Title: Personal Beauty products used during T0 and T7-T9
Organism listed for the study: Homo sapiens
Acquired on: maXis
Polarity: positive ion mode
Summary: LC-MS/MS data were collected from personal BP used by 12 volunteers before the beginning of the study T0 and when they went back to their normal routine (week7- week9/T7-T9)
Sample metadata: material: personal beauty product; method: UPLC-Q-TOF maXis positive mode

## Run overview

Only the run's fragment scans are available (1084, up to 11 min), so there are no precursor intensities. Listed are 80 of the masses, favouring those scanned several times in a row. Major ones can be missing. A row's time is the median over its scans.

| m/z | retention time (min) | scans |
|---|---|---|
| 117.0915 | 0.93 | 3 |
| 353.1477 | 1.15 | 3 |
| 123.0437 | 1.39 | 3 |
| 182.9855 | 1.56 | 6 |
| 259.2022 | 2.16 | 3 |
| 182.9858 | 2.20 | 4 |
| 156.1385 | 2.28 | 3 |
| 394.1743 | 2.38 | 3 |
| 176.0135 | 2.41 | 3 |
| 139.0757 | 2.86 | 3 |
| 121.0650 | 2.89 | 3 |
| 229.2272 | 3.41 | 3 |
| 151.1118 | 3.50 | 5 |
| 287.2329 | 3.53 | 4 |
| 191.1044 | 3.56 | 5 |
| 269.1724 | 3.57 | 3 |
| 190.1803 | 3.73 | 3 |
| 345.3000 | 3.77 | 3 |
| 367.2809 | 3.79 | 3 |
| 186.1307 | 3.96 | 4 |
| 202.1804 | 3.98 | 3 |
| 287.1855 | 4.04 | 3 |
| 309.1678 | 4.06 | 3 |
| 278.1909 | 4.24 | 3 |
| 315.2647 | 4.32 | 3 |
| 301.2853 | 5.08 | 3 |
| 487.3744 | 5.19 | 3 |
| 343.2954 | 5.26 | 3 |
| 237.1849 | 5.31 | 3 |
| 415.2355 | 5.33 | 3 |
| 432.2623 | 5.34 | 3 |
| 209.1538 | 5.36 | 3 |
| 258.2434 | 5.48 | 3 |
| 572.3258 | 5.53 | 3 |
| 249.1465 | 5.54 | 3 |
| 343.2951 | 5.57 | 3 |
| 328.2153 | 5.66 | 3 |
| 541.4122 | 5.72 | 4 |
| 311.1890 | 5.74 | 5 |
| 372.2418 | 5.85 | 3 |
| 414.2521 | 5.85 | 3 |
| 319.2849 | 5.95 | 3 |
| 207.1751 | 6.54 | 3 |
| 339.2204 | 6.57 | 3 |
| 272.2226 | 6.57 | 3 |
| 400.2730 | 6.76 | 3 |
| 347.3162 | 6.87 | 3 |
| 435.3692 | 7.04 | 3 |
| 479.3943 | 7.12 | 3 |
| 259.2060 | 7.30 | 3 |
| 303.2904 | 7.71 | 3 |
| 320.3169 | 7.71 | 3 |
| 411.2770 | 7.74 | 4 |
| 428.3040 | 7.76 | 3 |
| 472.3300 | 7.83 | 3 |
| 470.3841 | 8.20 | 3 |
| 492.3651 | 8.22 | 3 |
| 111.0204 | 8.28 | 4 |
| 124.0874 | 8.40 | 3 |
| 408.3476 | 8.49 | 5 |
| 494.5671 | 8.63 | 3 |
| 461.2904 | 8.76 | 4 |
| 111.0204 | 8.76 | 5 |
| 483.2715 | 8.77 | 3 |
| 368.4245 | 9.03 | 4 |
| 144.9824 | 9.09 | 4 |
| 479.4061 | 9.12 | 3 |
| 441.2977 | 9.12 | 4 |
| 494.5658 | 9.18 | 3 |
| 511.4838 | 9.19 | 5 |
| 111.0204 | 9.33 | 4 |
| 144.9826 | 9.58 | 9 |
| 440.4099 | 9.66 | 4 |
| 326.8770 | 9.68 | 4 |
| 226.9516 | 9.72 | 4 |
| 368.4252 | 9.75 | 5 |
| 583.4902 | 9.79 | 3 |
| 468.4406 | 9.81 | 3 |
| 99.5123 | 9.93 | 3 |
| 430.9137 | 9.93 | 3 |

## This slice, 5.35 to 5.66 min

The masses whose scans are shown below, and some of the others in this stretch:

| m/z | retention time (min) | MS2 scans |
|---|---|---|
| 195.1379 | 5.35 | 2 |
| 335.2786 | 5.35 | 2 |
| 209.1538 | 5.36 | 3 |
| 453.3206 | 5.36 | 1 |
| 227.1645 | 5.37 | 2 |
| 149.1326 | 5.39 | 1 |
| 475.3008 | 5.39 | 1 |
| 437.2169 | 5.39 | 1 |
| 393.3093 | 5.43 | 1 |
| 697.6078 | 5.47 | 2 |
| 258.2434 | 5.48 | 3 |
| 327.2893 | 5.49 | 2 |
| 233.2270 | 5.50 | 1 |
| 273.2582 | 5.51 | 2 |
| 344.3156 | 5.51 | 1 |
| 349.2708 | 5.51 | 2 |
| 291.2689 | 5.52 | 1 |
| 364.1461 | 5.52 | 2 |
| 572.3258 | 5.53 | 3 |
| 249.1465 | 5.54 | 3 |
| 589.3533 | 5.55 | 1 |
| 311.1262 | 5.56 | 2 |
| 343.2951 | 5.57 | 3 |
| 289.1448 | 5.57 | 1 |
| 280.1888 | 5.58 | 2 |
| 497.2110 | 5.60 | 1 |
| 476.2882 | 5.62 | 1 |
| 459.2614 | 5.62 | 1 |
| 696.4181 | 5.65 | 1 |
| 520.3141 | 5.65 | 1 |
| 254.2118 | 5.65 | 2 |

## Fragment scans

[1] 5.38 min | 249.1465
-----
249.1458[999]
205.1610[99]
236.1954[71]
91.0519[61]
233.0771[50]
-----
Ion formula C13H22NaO3+; adduct and structure open. This ion alone may not settle the call.

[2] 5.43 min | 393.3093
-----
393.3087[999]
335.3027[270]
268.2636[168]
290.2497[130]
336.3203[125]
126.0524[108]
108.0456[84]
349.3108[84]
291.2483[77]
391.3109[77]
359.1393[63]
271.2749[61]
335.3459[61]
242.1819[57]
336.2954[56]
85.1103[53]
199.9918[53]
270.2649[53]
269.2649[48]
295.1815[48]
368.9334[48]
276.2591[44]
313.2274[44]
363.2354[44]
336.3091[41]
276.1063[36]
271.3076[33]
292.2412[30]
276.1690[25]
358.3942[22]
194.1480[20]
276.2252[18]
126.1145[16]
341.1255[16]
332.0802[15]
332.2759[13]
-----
Tentative composition C21H42N2NaO3+. This ion alone may not settle the call.

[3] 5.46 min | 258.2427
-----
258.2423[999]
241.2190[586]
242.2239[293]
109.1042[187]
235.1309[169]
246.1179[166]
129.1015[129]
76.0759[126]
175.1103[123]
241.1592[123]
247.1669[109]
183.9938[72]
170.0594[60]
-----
Tentative composition C15H32NO2+. A better scan would help confirm this.

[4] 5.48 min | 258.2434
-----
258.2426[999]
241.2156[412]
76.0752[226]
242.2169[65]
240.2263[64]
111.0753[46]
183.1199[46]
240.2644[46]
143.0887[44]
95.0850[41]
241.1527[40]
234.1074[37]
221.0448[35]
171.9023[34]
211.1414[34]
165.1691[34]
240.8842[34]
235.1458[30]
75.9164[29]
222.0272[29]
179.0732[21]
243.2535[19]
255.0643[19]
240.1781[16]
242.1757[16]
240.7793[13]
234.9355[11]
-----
Ion C15H32NO2+, likely [M+H]+ of C15H31NO2; structure open.
Structure candidates for C15H31NO2 [M+H]+, most likely first: 29% NAE 13:0, CCCCCCCCCCCCC(=O)NCCO | 71% none of these
Peak assignments: m/z 258.2426 precursor | m/z 241.2156 C15H29O2+ loss of NH3 | m/z 95.0850 C7H11+ | m/z 76.0752 C3H10NO+

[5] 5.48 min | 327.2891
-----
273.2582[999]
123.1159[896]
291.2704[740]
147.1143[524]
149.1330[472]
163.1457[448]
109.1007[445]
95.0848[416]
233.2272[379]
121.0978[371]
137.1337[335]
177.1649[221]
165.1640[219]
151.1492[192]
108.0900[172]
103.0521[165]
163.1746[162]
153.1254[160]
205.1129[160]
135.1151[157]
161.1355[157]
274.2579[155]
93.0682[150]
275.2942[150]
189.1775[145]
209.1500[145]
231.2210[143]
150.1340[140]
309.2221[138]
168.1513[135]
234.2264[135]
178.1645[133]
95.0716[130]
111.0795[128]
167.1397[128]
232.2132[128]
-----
Tentative composition C20H39O3+.
Peak assignments: m/z 291.2704 C20H35O+ loss of 2 H2O | m/z 273.2582 C20H33+ loss of 3 H2O | m/z 233.2272 C17H29+ | m/z 177.1649 C13H21+ | m/z 165.1640 C12H21+ | m/z 151.1492 C11H19+ | m/z 149.1330 C11H17+ | m/z 137.1337 C10H17+ | m/z 123.1159 C9H15+ | m/z 111.0795 C7H11O+ | m/z 109.1007 C8H13+ | m/z 95.0848 C7H11+

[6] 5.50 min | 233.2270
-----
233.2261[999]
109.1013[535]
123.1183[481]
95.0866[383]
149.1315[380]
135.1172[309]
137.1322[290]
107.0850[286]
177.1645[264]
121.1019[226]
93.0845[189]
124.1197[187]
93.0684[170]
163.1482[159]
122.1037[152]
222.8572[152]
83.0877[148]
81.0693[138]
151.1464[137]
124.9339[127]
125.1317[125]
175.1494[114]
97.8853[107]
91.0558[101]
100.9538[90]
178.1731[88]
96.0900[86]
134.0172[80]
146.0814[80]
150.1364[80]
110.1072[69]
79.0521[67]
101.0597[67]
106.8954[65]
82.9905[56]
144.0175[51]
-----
Ion formula C17H29+; adduct and structure open.
Peak assignments: m/z 233.2261 precursor | m/z 177.1645 C13H21+ loss of C4H8 | m/z 175.1494 C13H19+ loss of C4H10 | m/z 163.1482 C12H19+ loss of C5H10 | m/z 149.1315 C11H17+ loss of C6H12 | m/z 137.1322 C10H17+ loss of C7H12 | m/z 135.1172 C10H15+ loss of C7H14 | m/z 125.1317 C9H17+ | m/z 121.1019 C9H13+ | m/z 109.1013 C8H13+ | m/z 107.0850 C8H11+ | m/z 95.0866 C7H11+ | m/z 93.0684 C7H9+ | m/z 81.0693 C6H9+

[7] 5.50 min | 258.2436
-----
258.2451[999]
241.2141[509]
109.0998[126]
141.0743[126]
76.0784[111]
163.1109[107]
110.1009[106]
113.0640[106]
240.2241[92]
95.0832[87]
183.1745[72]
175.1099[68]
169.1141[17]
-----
Tentative formulas, best first: C15H32NO2+, score 0.59. Top candidate: [M+H]+ of C15H31NO2. If C15H32NO2+: fragment formulas: 241.2141 C15H29O2+, 183.1745 C12H23O+, 109.0998 C8H13+. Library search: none.

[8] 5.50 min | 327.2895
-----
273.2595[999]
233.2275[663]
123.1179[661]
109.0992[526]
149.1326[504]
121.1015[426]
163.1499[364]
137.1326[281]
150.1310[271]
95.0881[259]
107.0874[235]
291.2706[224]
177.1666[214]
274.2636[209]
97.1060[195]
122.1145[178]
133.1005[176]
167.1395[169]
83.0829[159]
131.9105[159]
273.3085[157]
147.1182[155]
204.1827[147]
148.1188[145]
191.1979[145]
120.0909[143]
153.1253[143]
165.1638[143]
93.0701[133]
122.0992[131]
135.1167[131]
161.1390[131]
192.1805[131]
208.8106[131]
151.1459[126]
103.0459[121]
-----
Tentative composition C20H39O3+.

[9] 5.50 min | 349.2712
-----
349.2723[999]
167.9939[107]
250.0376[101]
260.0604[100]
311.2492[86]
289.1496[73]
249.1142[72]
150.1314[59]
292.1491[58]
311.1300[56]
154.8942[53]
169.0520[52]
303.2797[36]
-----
Tentative composition C20H38NaO3+. This ion alone may not settle the call.

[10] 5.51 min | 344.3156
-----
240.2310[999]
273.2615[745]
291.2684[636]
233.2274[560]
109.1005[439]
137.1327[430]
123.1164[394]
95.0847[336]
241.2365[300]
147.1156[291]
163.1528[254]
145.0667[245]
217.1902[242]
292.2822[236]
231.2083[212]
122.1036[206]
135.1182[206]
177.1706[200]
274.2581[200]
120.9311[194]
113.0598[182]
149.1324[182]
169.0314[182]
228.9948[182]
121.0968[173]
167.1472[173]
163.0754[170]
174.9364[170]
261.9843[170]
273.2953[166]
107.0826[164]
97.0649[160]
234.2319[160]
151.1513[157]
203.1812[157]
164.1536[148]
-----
Tentative composition C20H42NO3+.

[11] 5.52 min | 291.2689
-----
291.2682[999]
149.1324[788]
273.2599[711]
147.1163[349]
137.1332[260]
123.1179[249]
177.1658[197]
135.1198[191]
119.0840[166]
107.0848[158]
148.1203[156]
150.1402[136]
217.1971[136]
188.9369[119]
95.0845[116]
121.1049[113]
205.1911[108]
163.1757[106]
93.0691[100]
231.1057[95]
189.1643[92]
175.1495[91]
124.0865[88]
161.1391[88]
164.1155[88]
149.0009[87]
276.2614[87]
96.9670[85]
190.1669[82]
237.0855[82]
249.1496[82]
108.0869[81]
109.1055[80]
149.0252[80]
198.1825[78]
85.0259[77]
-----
Ion formula C20H35O+; adduct and structure open.
Peak assignments: m/z 291.2682 precursor | m/z 273.2599 C20H33+ loss of H2O | m/z 189.1643 C14H21+ | m/z 175.1495 C13H19+ | m/z 149.1324 C11H17+ | m/z 147.1163 C11H15+ | m/z 137.1332 C10H17+ | m/z 123.1179 C9H15+ | m/z 119.0840 C9H11+ | m/z 107.0848 C8H11+ | m/z 95.0845 C7H11+ | m/z 93.0691 C7H9+

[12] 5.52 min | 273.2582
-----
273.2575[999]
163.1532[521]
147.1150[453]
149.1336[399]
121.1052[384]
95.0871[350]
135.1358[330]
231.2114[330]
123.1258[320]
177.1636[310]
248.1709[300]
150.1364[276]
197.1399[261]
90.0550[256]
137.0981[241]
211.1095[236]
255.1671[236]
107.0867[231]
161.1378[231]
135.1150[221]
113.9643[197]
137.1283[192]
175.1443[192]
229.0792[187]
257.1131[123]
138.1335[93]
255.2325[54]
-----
Tentative composition C20H33+. Much of the strong signal is not assigned to this ion.

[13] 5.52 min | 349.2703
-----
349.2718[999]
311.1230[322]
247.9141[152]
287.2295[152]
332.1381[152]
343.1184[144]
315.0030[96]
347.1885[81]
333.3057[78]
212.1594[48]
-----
Tentative composition C20H38NaO3+. This ion alone may not settle the call.

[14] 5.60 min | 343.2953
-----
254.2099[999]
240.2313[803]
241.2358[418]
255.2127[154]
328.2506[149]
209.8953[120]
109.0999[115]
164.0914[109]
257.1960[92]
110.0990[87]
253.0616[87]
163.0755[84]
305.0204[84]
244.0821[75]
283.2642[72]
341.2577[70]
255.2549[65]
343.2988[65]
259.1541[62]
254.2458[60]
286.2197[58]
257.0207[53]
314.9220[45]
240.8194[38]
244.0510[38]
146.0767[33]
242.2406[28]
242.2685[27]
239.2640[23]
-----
Tentative composition C19H39N2O3+. Likely class: Carboxylic acids and derivatives.
Peak assignments: m/z 343.2988 precursor | m/z 283.2642 C18H35O2+ loss of CH4N2O | m/z 254.2458 C16H32NO+ loss of C3H7NO2 | m/z 254.2099 C15H28NO2+ loss of C4H11NO | m/z 240.2313 C15H30NO+ | m/z 163.0755 C10H11O2+ | m/z 109.0999 C8H13+

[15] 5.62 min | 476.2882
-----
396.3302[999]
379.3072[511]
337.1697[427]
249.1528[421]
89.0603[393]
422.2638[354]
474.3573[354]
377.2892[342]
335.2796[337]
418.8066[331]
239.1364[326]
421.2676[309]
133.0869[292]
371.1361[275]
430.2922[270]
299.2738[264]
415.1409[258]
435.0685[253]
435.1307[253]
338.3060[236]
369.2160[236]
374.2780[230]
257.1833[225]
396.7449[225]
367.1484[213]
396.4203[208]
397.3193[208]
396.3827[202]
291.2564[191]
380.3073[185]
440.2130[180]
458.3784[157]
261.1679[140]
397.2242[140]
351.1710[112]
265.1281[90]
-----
Precursor loses SO3 to 396.3302. By mass alone: 89.0603 C4H9O2+. No formula scored well. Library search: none.

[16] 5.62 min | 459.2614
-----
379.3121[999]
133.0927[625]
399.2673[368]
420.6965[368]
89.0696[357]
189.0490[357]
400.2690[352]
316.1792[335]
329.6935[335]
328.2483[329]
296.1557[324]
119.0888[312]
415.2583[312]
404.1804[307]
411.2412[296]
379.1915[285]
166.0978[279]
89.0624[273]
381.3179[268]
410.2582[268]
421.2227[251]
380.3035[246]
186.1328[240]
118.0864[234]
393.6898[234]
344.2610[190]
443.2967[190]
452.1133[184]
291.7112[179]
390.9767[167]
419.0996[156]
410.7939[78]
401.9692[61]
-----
By mass alone: 118.0864 C5H12NO2+, 89.0696 C3H9N2O+. No formula scored well. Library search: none.

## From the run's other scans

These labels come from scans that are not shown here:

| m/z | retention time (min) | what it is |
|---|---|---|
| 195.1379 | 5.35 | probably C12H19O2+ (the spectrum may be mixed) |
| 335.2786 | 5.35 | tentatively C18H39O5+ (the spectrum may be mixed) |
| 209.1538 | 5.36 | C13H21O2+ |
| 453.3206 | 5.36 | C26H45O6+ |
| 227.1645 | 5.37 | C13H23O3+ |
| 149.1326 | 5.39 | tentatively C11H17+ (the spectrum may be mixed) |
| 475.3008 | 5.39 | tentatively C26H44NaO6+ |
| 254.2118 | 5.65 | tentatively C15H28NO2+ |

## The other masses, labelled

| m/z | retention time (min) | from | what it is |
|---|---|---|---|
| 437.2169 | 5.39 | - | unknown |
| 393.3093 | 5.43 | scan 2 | tentatively C21H42N2NaO3+ |
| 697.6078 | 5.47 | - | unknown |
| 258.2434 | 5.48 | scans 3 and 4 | probably C15H31NO2 [M+H]+ |
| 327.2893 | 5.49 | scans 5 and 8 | tentatively C20H39O3+ |
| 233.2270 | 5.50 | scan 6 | C17H29+ |
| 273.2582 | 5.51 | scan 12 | tentatively C20H33+ (the spectrum may be mixed) |
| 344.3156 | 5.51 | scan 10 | tentatively C20H42NO3+ |
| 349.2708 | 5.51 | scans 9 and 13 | tentatively C20H38NaO3+ |
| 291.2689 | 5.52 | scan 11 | C20H35O+ |
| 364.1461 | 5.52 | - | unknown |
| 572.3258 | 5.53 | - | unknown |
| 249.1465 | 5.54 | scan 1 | probably C13H22NaO3+ |
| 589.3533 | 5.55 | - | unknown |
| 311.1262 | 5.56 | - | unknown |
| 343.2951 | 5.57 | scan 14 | tentatively C19H39N2O3+ |
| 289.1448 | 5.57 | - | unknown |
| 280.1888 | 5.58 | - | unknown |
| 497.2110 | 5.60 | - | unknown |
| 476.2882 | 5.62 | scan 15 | unknown |
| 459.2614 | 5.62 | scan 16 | unknown |
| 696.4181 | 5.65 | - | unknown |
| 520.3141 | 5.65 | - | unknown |